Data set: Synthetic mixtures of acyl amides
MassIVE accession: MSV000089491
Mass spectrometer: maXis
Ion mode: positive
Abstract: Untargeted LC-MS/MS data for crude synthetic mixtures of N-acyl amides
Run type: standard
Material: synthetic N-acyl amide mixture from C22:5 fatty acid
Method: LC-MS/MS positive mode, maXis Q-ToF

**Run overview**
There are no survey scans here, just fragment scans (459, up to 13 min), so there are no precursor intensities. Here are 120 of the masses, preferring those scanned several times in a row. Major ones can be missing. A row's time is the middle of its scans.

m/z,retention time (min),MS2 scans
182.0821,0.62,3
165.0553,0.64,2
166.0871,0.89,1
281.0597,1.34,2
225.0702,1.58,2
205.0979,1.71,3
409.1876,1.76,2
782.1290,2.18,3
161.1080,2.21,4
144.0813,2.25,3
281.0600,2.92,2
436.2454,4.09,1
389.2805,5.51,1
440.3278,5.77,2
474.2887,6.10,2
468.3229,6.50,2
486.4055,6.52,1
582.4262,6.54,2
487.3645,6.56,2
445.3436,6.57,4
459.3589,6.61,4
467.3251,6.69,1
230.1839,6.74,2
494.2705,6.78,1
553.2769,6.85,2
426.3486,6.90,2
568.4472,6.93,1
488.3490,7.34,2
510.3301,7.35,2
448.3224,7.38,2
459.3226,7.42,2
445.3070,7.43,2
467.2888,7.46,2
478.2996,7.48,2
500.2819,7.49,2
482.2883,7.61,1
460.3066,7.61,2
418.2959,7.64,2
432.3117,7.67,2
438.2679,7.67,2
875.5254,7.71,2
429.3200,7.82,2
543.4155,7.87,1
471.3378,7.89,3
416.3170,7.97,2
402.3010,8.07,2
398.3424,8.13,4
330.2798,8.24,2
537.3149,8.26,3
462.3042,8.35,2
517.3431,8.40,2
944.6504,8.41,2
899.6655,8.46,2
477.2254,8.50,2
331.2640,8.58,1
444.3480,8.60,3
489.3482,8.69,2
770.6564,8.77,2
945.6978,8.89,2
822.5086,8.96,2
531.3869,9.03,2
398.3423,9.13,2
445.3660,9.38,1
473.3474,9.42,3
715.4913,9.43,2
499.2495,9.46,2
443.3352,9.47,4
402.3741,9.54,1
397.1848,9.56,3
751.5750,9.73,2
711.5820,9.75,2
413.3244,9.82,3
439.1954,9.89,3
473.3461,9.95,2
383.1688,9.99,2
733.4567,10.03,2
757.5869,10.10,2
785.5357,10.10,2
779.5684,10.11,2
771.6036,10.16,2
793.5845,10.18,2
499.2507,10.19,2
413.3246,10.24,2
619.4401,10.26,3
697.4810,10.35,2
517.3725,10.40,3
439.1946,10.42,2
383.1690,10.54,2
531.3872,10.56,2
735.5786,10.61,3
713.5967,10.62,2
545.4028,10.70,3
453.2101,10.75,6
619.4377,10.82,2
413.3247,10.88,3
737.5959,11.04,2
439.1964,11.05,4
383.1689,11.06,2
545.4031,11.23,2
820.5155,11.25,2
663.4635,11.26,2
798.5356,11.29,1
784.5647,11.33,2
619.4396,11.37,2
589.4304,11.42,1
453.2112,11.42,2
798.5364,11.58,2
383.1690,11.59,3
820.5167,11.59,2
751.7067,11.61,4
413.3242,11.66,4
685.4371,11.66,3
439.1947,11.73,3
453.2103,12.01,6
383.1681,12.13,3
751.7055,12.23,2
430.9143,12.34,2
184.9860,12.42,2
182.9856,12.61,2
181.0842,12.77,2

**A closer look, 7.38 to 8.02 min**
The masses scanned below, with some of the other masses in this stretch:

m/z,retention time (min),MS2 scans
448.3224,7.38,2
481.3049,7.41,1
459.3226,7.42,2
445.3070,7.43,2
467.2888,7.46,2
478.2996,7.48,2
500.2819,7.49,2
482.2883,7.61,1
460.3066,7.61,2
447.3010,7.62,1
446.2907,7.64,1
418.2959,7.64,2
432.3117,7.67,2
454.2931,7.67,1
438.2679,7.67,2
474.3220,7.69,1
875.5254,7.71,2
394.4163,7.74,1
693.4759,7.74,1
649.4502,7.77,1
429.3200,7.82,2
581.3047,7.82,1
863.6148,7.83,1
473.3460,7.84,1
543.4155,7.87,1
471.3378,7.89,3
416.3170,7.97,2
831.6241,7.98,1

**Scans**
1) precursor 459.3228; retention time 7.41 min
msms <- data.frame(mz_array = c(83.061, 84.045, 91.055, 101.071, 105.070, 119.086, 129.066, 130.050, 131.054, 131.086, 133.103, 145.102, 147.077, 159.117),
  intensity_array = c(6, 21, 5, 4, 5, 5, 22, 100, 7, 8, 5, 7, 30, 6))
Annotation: The ion is C27H43N2O4+. (p = 1.00). Likely class: Carboxylic acids and derivatives.
Peak formulas, by exact mass: 159.117 C12H15+; 147.077 C5H11N2O3+; 145.102 C11H13+; 133.103 C10H13+; 131.086 C10H11+; 130.050 C5H8NO3+; 129.066 C5H9N2O2+; 119.086 C9H11+; 105.070 C8H9+; 101.071 C4H9N2O+; 91.055 C7H7+; 84.045 C4H6NO+; 83.061 C4H7N2+

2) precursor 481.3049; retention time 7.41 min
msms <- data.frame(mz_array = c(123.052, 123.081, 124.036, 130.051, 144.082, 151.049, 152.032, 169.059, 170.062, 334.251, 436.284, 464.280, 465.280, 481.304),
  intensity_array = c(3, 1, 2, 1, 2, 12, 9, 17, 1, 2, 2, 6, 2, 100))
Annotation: Ion C27H42N2NaO4+, likely [M+Na]+ of C27H42N2O4; structure open. (p = 0.90). Likely class: Carboxylic acids and derivatives. This ion alone may not settle the call.
Peak formulas, by exact mass: 481.304 C27H42N2NaO4+ (precursor); 464.280 C27H39NNaO4+ (NH3 lost); 436.284 C26H39NNaO3+ (CH3NO lost); 334.251 C22H33NNa+; 169.059 C5H10N2NaO3+; 152.032 C5H7NNaO3+; 151.049 C5H8N2NaO2+; 144.082 C10H10N+; 130.051 C5H8NO3+; 123.081 C8H11O+

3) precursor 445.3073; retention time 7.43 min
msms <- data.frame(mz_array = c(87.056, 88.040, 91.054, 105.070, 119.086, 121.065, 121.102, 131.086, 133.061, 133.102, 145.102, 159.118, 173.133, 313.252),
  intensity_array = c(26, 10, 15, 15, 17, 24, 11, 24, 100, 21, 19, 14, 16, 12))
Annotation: Lipid FA 22:5 amide of asparagine (C26H40N2O4, [M+H]+), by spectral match. Compound class: N-acyl amide.
Peak formulas, by exact mass: 173.133 C13H17+; 159.118 C12H15+; 145.102 C11H13+; 133.102 C10H13+; 133.061 C4H9N2O3+; 131.086 C10H11+; 121.102 C9H13+; 121.065 C8H9O+; 119.086 C9H11+; 105.070 C8H9+; 91.054 C7H7+; 88.040 C3H6NO2+; 87.056 C3H7N2O+

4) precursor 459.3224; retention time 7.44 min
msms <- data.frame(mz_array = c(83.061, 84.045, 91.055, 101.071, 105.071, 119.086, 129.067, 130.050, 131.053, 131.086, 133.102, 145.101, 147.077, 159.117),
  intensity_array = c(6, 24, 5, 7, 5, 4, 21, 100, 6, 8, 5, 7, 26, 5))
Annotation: Appears at about the same time as scan 2, and together they fit one molecule, C27H42N2O4, as [M+Na]+ there and [M+H]+ here. So this ion is probably C27H43N2O4+.
Peak formulas, by exact mass: 159.117 C12H15+; 147.077 C5H11N2O3+; 145.101 C11H13+; 133.102 C10H13+; 131.086 C10H11+; 130.050 C5H8NO3+; 129.067 C5H9N2O2+; 119.086 C9H11+; 105.071 C8H9+; 101.071 C4H9N2O+; 91.055 C7H7+; 84.045 C4H6NO+; 83.061 C4H7N2+

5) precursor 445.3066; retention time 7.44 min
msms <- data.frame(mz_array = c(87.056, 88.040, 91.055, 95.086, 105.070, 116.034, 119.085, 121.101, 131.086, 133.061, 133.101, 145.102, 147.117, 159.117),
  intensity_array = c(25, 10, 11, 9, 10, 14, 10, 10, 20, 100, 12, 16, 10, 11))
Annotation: Lipid FA 22:5 amide of asparagine (C26H40N2O4, [M+H]+), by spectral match. Compound class: N-acyl amide.
Peak formulas, by exact mass: 159.117 C12H15+; 147.117 C11H15+; 145.102 C11H13+; 133.101 C10H13+; 133.061 C4H9N2O3+; 131.086 C10H11+; 121.101 C9H13+; 119.085 C9H11+; 116.034 C4H6NO3+; 105.070 C8H9+; 95.086 C7H11+; 91.055 C7H7+; 88.040 C3H6NO2+; 87.056 C3H7N2O+

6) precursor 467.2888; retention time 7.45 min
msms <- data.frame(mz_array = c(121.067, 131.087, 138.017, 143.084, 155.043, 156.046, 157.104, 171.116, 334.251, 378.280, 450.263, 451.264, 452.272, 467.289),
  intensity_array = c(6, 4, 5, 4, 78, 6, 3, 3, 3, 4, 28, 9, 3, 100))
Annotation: Appears at about the same time as scan 3, and the two masses fit one molecule, C26H40N2O4, as [M+H]+ there and [M+Na]+ here. That would make the ion C26H40N2NaO4+.
Peak formulas, by exact mass: 467.289 C26H40N2NaO4+ (precursor); 450.263 C26H37NNaO4+ (NH3 lost); 378.280 C26H36NO+; 155.043 C4H8N2NaO3+; 138.017 C4H5NNaO3+; 131.087 C10H11+

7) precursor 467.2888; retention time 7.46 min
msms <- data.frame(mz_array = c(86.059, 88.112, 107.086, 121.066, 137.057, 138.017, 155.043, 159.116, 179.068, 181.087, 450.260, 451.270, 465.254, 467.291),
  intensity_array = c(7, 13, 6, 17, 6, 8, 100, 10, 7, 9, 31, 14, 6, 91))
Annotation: Elutes with scan 3, and the two masses fit one molecule, C26H40N2O4, as [M+H]+ there and [M+Na]+ here. The ion is then C26H40N2NaO4+.
Peak formulas, by exact mass: 467.291 C26H40N2NaO4+ (precursor); 451.270 C26H38NNaO4+•; 181.087 C10H13O3+; 179.068 C8H12NaO3+; 155.043 C4H8N2NaO3+; 138.017 C4H5NNaO3+; 121.066 C8H9O+; 107.086 C8H11+; 88.112 C5H14N+

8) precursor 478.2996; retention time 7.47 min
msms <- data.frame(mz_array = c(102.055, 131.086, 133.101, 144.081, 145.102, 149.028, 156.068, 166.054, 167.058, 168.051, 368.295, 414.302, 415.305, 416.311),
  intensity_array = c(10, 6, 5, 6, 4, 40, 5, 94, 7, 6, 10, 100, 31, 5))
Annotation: Ion C27H44NO4S+, likely [M+H]+ of C27H43NO4S; structure open. (p = 0.98). Likely class: Carboxylic acids and derivatives.
Peak formulas, by exact mass: 414.302 C26H40NO3+ (CH4OS lost); 368.295 C25H38NO+; 166.054 C5H12NO3S+; 149.028 C5H9O3S+; 145.102 C11H13+; 144.081 C10H10N+; 133.101 C10H13+; 131.086 C10H11+; 102.055 C4H8NO2+

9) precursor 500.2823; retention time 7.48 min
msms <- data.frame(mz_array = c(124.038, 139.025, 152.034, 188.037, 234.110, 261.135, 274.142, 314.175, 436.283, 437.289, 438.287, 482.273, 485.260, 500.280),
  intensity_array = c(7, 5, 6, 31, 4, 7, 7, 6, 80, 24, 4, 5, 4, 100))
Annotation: Comes out with scan 8, and together they fit one molecule, C27H43NO4S, as [M+H]+ there and [M+Na]+ here. That would make the ion C27H43NNaO4S+.
Peak formulas, by exact mass: 500.280 C27H43NNaO4S+ (precursor); 482.273 C27H41NNaO3S+ (H2O lost); 436.283 C26H39NNaO3+ (CH4OS lost); 314.175 C19H24NO3+; 274.142 C14H21NNaO3+; 234.110 C11H17NNaO3+; 152.034 C7H6NO3+; 124.038 C4H7NNaO2+

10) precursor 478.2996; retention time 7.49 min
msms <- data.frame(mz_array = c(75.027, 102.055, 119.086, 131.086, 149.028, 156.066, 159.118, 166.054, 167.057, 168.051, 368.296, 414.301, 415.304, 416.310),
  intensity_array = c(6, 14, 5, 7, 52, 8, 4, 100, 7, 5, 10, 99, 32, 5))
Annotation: Ion C27H44NO4S+, likely [M+H]+ of C27H43NO4S; structure open. (p = 0.98). Likely class: Carboxylic acids and derivatives.
Peak formulas, by exact mass: 414.301 C26H40NO3+ (CH4OS lost); 368.296 C25H38NO+; 166.054 C5H12NO3S+; 159.118 C12H15+; 156.066 C7H10NO3+; 149.028 C5H9O3S+; 131.086 C10H11+; 119.086 C9H11+; 102.055 C4H8NO2+; 75.027 C3H7S+

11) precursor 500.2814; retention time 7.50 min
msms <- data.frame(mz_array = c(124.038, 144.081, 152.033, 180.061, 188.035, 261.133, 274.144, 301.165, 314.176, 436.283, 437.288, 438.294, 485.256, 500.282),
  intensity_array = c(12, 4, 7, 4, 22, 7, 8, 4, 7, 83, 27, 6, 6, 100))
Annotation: Elutes with scan 8, and together they fit one molecule, C27H43NO4S, as [M+H]+ there and [M+Na]+ here. That would make the ion C27H43NNaO4S+.
Peak formulas, by exact mass: 500.282 C27H43NNaO4S+ (precursor); 436.283 C26H39NNaO3+ (CH4OS lost); 274.144 C16H20NO3+; 144.081 C10H10N+

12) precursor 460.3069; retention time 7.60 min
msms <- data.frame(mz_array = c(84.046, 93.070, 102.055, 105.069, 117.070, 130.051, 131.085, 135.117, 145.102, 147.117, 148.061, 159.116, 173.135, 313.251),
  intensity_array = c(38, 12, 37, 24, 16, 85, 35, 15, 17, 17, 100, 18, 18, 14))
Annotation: Ion C27H42NO5+, likely [M+H]+ of C27H41NO5; structure open. (p = 0.89). Likely class: Carboxylic acids and derivatives.
Peak formulas, by exact mass: 148.061 C5H10NO4+; 147.117 C11H15+; 145.102 C11H13+; 135.117 C10H15+; 131.085 C10H11+; 130.051 C5H8NO3+; 117.070 C9H9+; 105.069 C8H9+; 102.055 C4H8NO2+; 93.070 C7H9+

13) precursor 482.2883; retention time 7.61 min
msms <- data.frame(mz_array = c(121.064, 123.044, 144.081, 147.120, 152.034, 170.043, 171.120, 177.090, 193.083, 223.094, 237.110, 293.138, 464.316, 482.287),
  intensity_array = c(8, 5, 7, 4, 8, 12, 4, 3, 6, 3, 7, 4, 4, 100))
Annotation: Comes out with scan 12, and the two masses fit one molecule, C27H41NO5, as [M+H]+ there and [M+Na]+ here. The ion is then C27H41NNaO5+.
Peak formulas, by exact mass: 482.287 C27H41NNaO5+ (precursor); 293.138 C14H22NaO5+; 237.110 C11H18NaO4+; 223.094 C10H16NaO4+; 177.090 C9H14NaO2+; 170.043 C5H9NNaO4+; 144.081 C10H10N+

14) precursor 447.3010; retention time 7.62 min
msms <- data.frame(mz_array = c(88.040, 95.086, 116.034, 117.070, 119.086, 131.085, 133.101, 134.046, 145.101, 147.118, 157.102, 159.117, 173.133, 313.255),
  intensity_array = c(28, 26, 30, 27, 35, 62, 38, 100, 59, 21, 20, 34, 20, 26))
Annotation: Fragments with one fitting formula: 173.133 C13H17+, 157.102 C12H13+, 145.101 C11H13+, 133.101 C10H13+, 131.085 C10H11+, 119.086 C9H11+, 117.070 C9H9+, 116.034 C4H6NO3+, 95.086 C7H11+. No confident formula. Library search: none.

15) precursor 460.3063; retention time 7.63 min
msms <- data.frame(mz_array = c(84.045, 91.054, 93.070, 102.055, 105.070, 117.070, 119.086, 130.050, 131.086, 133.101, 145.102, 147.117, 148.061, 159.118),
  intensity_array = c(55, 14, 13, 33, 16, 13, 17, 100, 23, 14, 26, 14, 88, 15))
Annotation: Ion C27H42NO5+, likely [M+H]+ of C27H41NO5; structure open. (p = 0.90). Likely class: Carboxylic acids and derivatives.
Peak formulas, by exact mass: 159.118 C12H15+; 148.061 C5H10NO4+; 147.117 C11H15+; 145.102 C11H13+; 133.101 C10H13+; 131.086 C10H11+; 130.050 C5H8NO3+; 119.086 C9H11+; 117.070 C9H9+; 105.070 C8H9+; 102.055 C4H8NO2+; 93.070 C7H9+; 91.054 C7H7+; 84.045 C4H6NO+

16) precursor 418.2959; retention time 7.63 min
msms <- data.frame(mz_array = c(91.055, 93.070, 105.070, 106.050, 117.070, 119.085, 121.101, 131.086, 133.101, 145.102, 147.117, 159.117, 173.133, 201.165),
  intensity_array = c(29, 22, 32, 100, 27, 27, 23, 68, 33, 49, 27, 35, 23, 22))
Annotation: Ion C25H40NO4+, likely [M+H]+ of C25H39NO4; structure open. (p = 0.98). Likely class: Carboxylic acids and derivatives.
Peak formulas, by exact mass: 201.165 C15H21+; 173.133 C13H17+; 159.117 C12H15+; 147.117 C11H15+; 145.102 C11H13+; 133.101 C10H13+; 131.086 C10H11+; 121.101 C9H13+; 119.085 C9H11+; 117.070 C9H9+; 106.050 C3H8NO3+; 105.070 C8H9+; 93.070 C7H9+; 91.055 C7H7+

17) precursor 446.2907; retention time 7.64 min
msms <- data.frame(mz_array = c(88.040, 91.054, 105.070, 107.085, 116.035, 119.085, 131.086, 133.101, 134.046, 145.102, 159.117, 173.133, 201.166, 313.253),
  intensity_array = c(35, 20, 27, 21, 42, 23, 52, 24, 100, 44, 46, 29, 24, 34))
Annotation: C26H39NO5, seen as [M+H]+: FA 22:5 amide of aspartic acid. Belongs to N-acyl amide.
Peak formulas, by exact mass: 313.253 C22H33O+; 173.133 C13H17+; 159.117 C12H15+; 145.102 C11H13+; 134.046 C4H8NO4+; 133.101 C10H13+; 131.086 C10H11+; 119.085 C9H11+; 116.035 C4H6NO3+; 107.085 C8H11+; 105.070 C8H9+; 91.054 C7H7+; 88.040 C3H6NO2+

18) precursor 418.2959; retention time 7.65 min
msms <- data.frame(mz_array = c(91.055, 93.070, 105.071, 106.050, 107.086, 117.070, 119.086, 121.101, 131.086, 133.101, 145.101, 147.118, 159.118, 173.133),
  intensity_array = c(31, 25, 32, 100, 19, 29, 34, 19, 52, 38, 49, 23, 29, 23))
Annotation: Ion C25H40NO4+, likely [M+H]+ of C25H39NO4; structure open. (p = 0.98). Likely class: Carboxylic acids and derivatives.
Peak formulas, by exact mass: 173.133 C13H17+; 159.118 C12H15+; 147.118 C11H15+; 145.101 C11H13+; 133.101 C10H13+; 131.086 C10H11+; 121.101 C9H13+; 119.086 C9H11+; 117.070 C9H9+; 107.086 C8H11+; 106.050 C3H8NO3+; 105.071 C8H9+; 93.070 C7H9+; 91.055 C7H7+

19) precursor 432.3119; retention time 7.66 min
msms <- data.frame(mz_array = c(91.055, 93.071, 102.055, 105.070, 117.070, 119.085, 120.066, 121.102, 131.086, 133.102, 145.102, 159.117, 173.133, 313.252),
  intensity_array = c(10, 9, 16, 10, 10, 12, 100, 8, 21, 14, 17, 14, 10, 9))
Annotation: FA 22:5 amide of threonine, C26H41NO4, [M+H]+ (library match). The chain is known only by its carbons and double bonds. Class: N-acyl amide.
Peak formulas, by exact mass: 173.133 C13H17+; 159.117 C12H15+; 145.102 C11H13+; 133.102 C10H13+; 131.086 C10H11+; 121.102 C9H13+; 120.066 C4H10NO3+; 119.085 C9H11+; 117.070 C9H9+; 105.070 C8H9+; 102.055 C4H8NO2+; 93.071 C7H9+; 91.055 C7H7+

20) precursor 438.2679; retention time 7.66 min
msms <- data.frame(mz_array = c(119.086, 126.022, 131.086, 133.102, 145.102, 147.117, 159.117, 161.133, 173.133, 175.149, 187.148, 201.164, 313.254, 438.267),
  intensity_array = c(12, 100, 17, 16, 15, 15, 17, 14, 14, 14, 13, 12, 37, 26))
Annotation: The ion is C24H40NO4S+. (p = 1.00). Likely class: Fatty Acyls.
Peak formulas, by exact mass: 438.267 C24H40NO4S+ (precursor); 313.254 C22H33O+; 201.164 C15H21+; 187.148 C14H19+; 175.149 C13H19+; 173.133 C13H17+; 161.133 C12H17+; 159.117 C12H15+; 147.117 C11H15+; 145.102 C11H13+; 133.102 C10H13+; 131.086 C10H11+; 126.022 C2H8NO3S+; 119.086 C9H11+

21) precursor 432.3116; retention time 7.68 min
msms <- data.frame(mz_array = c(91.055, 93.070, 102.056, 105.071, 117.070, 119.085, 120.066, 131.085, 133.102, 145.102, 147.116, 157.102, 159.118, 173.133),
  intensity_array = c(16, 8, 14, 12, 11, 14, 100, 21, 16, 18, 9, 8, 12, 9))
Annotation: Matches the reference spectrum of FA 22:5 amide of threonine: C26H41NO4, ion [M+H]+. Double-bond position and branching are not determined. Belongs to N-acyl amide.
Peak formulas, by exact mass: 173.133 C13H17+; 159.118 C12H15+; 157.102 C12H13+; 147.116 C11H15+; 145.102 C11H13+; 133.102 C10H13+; 131.085 C10H11+; 120.066 C4H10NO3+; 119.085 C9H11+; 117.070 C9H9+; 105.071 C8H9+; 102.056 C4H8NO2+; 93.070 C7H9+; 91.055 C7H7+

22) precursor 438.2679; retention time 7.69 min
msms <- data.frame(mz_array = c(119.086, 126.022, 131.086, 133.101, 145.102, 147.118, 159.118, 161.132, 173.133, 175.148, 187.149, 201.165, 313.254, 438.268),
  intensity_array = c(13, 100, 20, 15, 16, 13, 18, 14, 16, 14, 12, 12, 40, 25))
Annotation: The ion is C24H40NO4S+. (p = 1.00). Likely class: Fatty Acyls.
Peak formulas, by exact mass: 438.268 C24H40NO4S+ (precursor); 313.254 C22H33O+; 201.165 C15H21+; 187.149 C14H19+; 175.148 C13H19+; 173.133 C13H17+; 161.132 C12H17+; 159.118 C12H15+; 147.118 C11H15+; 145.102 C11H13+; 133.101 C10H13+; 131.086 C10H11+; 126.022 C2H8NO3S+; 119.086 C9H11+

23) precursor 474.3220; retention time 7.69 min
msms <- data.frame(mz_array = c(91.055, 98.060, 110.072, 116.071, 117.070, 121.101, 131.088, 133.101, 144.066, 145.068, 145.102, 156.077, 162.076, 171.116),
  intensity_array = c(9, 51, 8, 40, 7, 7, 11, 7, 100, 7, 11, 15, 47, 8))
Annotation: Lipid FA 22:5 amide of aminoadipate (C28H43NO5, [M+H]+), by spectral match. Double-bond position and branching are not determined. Belongs to N-acyl amide.
Peak formulas, by exact mass: 145.102 C11H13+; 144.066 C6H10NO3+; 133.101 C10H13+; 117.070 C9H9+; 116.071 C5H10NO2+; 98.060 C5H8NO+; 91.055 C7H7+

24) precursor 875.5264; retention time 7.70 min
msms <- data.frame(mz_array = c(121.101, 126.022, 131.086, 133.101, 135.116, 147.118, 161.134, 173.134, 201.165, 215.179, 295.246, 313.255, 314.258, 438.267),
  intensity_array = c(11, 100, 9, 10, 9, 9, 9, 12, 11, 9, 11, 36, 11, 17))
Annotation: Fragments with one fitting formula: 133.101 C10H13+, 131.086 C10H11+, 121.101 C9H13+. No confident formula. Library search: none.

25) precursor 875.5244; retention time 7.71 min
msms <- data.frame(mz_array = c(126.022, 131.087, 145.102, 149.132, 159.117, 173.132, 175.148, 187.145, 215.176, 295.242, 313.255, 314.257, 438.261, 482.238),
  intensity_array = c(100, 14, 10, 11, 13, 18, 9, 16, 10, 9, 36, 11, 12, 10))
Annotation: Fragments with one fitting formula: 145.102 C11H13+. No confident formula. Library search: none.

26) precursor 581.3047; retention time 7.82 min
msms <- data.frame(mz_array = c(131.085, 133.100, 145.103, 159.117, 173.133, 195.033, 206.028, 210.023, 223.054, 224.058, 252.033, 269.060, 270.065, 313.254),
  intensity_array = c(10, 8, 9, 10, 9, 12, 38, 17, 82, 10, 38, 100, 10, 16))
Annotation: Fragments with one fitting formula: 173.133 C13H17+, 159.117 C12H15+. No confident formula. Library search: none.

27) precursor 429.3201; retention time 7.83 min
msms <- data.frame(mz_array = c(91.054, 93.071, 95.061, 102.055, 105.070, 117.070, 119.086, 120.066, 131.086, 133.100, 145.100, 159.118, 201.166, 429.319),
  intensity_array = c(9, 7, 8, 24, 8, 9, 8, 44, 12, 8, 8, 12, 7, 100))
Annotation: Fragments with one fitting formula: 131.086 C10H11+, 120.066 C4H10NO3+, 119.086 C9H11+, 117.070 C9H9+, 105.070 C8H9+, 102.055 C4H8NO2+, 95.061 C5H7N2+, 93.071 C7H9+, 91.054 C7H7+. No confident formula. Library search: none.

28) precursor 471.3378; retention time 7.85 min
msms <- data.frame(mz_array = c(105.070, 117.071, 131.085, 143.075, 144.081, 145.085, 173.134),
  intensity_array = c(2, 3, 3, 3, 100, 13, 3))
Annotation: The ion is C32H43N2O+. (p = 0.98). Likely class: Indoles and derivatives.
Peak formulas, by exact mass: 144.081 C10H10N+

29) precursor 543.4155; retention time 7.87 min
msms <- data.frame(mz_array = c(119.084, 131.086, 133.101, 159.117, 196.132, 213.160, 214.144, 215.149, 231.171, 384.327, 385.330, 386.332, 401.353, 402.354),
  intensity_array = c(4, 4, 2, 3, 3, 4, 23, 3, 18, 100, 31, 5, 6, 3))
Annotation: Tentative composition C33H55N2O4+. (p = 0.52).
Peak formulas, by exact mass: 401.353 C26H45N2O+; 384.327 C26H42NO+; 231.171 C11H23N2O3+; 214.144 C11H20NO3+; 213.160 C11H21N2O2+; 131.086 C10H11+

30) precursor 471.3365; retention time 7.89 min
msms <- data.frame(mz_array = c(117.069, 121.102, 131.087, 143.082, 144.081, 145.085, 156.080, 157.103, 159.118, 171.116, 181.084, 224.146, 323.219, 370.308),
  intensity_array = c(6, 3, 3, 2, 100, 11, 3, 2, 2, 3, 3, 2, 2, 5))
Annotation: Fragments with one fitting formula: 144.081 C10H10N+. No confident formula. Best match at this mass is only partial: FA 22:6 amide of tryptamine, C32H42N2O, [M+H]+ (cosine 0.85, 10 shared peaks).

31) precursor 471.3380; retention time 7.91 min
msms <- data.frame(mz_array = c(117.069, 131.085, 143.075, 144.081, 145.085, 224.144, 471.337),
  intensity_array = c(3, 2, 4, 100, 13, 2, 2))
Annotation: C32H42N2O, seen as [M+H]+: FA 22:6 amide of tryptamine. Double-bond position and branching are not determined. Class: N-acyl amide.
Peak formulas, by exact mass: 471.337 C32H43N2O+ (precursor); 144.081 C10H10N+

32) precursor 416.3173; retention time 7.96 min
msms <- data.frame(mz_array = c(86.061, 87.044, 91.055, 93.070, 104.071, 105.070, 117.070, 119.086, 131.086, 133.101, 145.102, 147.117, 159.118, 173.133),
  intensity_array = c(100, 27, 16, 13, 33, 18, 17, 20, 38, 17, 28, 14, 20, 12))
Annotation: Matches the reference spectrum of FA 22:5 amide of gamma-aminobutyric acid: C26H41NO3, ion [M+H]+. Class: N-acyl amide.
Peak formulas, by exact mass: 173.133 C13H17+; 159.118 C12H15+; 147.117 C11H15+; 145.102 C11H13+; 133.101 C10H13+; 131.086 C10H11+; 119.086 C9H11+; 117.070 C9H9+; 105.070 C8H9+; 104.071 C4H10NO2+; 93.070 C7H9+; 91.055 C7H7+; 87.044 C4H7O2+; 86.061 C4H8NO+

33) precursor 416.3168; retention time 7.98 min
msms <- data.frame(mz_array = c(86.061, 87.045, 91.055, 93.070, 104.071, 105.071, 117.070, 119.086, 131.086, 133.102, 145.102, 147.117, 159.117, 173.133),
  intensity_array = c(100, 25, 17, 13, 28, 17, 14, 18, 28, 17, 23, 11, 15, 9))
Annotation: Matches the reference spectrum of FA 22:5 amide of gamma-aminobutyric acid: C26H41NO3, ion [M+H]+. The chain is known only by its carbons and double bonds. (N-acyl amide).
Peak formulas, by exact mass: 173.133 C13H17+; 159.117 C12H15+; 147.117 C11H15+; 145.102 C11H13+; 133.102 C10H13+; 131.086 C10H11+; 119.086 C9H11+; 117.070 C9H9+; 105.071 C8H9+; 104.071 C4H10NO2+; 93.070 C7H9+; 91.055 C7H7+; 87.045 C4H7O2+; 86.061 C4H8NO+

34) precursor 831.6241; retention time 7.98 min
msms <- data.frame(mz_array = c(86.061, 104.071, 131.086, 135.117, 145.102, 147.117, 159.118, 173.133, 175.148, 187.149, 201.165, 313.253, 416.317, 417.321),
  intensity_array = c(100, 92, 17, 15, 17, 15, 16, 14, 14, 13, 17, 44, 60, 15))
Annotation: Comes out with scan 32, and the two masses fit one molecule, C26H41NO3, as [M+H]+ there and [2M+H]+ here. Going by this scan only: The ion at 416.317 would be the monomer if this is a proton-bound dimer. Fragments with one fitting formula: 173.133 C13H17+, 159.118 C12H15+, 147.117 C11H15+, 145.102 C11H13+, 135.117 C10H15+, 131.086 C10H11+, 104.071 C4H10NO2+, 86.061 C4H8NO+. No confident formula. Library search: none.

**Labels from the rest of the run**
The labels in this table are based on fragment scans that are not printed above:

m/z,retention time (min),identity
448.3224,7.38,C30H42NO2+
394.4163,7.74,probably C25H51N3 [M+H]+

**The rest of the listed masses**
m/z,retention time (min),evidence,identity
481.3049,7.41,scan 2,probably C27H42N2O4 [M+Na]+
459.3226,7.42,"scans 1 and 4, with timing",probably [M+H]+ of the molecule that gives 481.3049 (C27H42N2O4)
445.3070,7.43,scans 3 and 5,"putatively FA 22:5 amide of asparagine, C26H40N2O4 [M+H]+"
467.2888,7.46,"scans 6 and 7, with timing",probably [M+Na]+ of the molecule that gives 445.3070 (putatively FA 22:5 amide of asparagine)
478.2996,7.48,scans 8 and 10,probably C27H43NO4S [M+H]+
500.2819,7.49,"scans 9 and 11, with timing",probably [M+Na]+ of the molecule that gives 478.2996 (C27H43NO4S)
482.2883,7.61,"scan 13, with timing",probably [M+Na]+ of the molecule that gives 460.3066 (C27H41NO5)
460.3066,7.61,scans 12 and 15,probably C27H41NO5 [M+H]+
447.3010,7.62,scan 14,unassigned
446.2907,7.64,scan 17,"putatively FA 22:5 amide of aspartic acid, C26H39NO5 [M+H]+"
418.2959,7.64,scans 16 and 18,probably C25H39NO4 [M+H]+
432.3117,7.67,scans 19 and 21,"putatively FA 22:5 amide of threonine, C26H41NO4 [M+H]+"
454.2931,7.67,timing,probably [M+Na]+ of the molecule that gives 432.3117 (putatively FA 22:5 amide of threonine)
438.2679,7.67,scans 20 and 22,C24H40NO4S+
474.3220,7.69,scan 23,"putatively FA 22:5 amide of aminoadipate, C28H43NO5 [M+H]+"
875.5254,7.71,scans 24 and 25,unassigned
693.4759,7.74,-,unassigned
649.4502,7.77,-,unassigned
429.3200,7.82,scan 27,unassigned
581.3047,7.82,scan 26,unassigned
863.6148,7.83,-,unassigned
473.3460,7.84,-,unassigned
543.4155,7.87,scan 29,tentatively C33H55N2O4+
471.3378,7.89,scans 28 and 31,"putatively FA 22:6 amide of tryptamine, C32H42N2O [M+H]+"
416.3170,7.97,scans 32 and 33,"putatively FA 22:5 amide of gamma-aminobutyric acid, C26H41NO3 [M+H]+"
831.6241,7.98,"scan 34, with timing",probably [2M+H]+ of the molecule that gives 416.3170 (putatively FA 22:5 amide of gamma-aminobutyric acid)

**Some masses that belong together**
- At 7.41 min, 2 masses probably come from one molecule, C27H42N2O4: 481.3049 [M+Na]+ and 459.3226 [M+H]+.
- At 7.43 min, 2 masses probably come from one molecule, putatively FA 22:5 amide of asparagine (C26H40N2O4): 445.3070 [M+H]+ and 467.2888 [M+Na]+.
- At 7.48 min, 2 masses probably come from one molecule, C27H43NO4S: 478.2996 [M+H]+ and 500.2819 [M+Na]+.
- At 7.61 min, 2 masses probably come from one molecule, C27H41NO5: 460.3066 [M+H]+ and 482.2883 [M+Na]+.
- At 7.67 min, 2 masses probably come from one molecule, putatively FA 22:5 amide of threonine (C26H41NO4): 432.3117 [M+H]+ and 454.2931 [M+Na]+.
- At 7.97 min, 2 masses probably come from one molecule, putatively FA 22:5 amide of gamma-aminobutyric acid (C26H41NO3): 416.3170 [M+H]+ and 831.6241 [2M+H]+.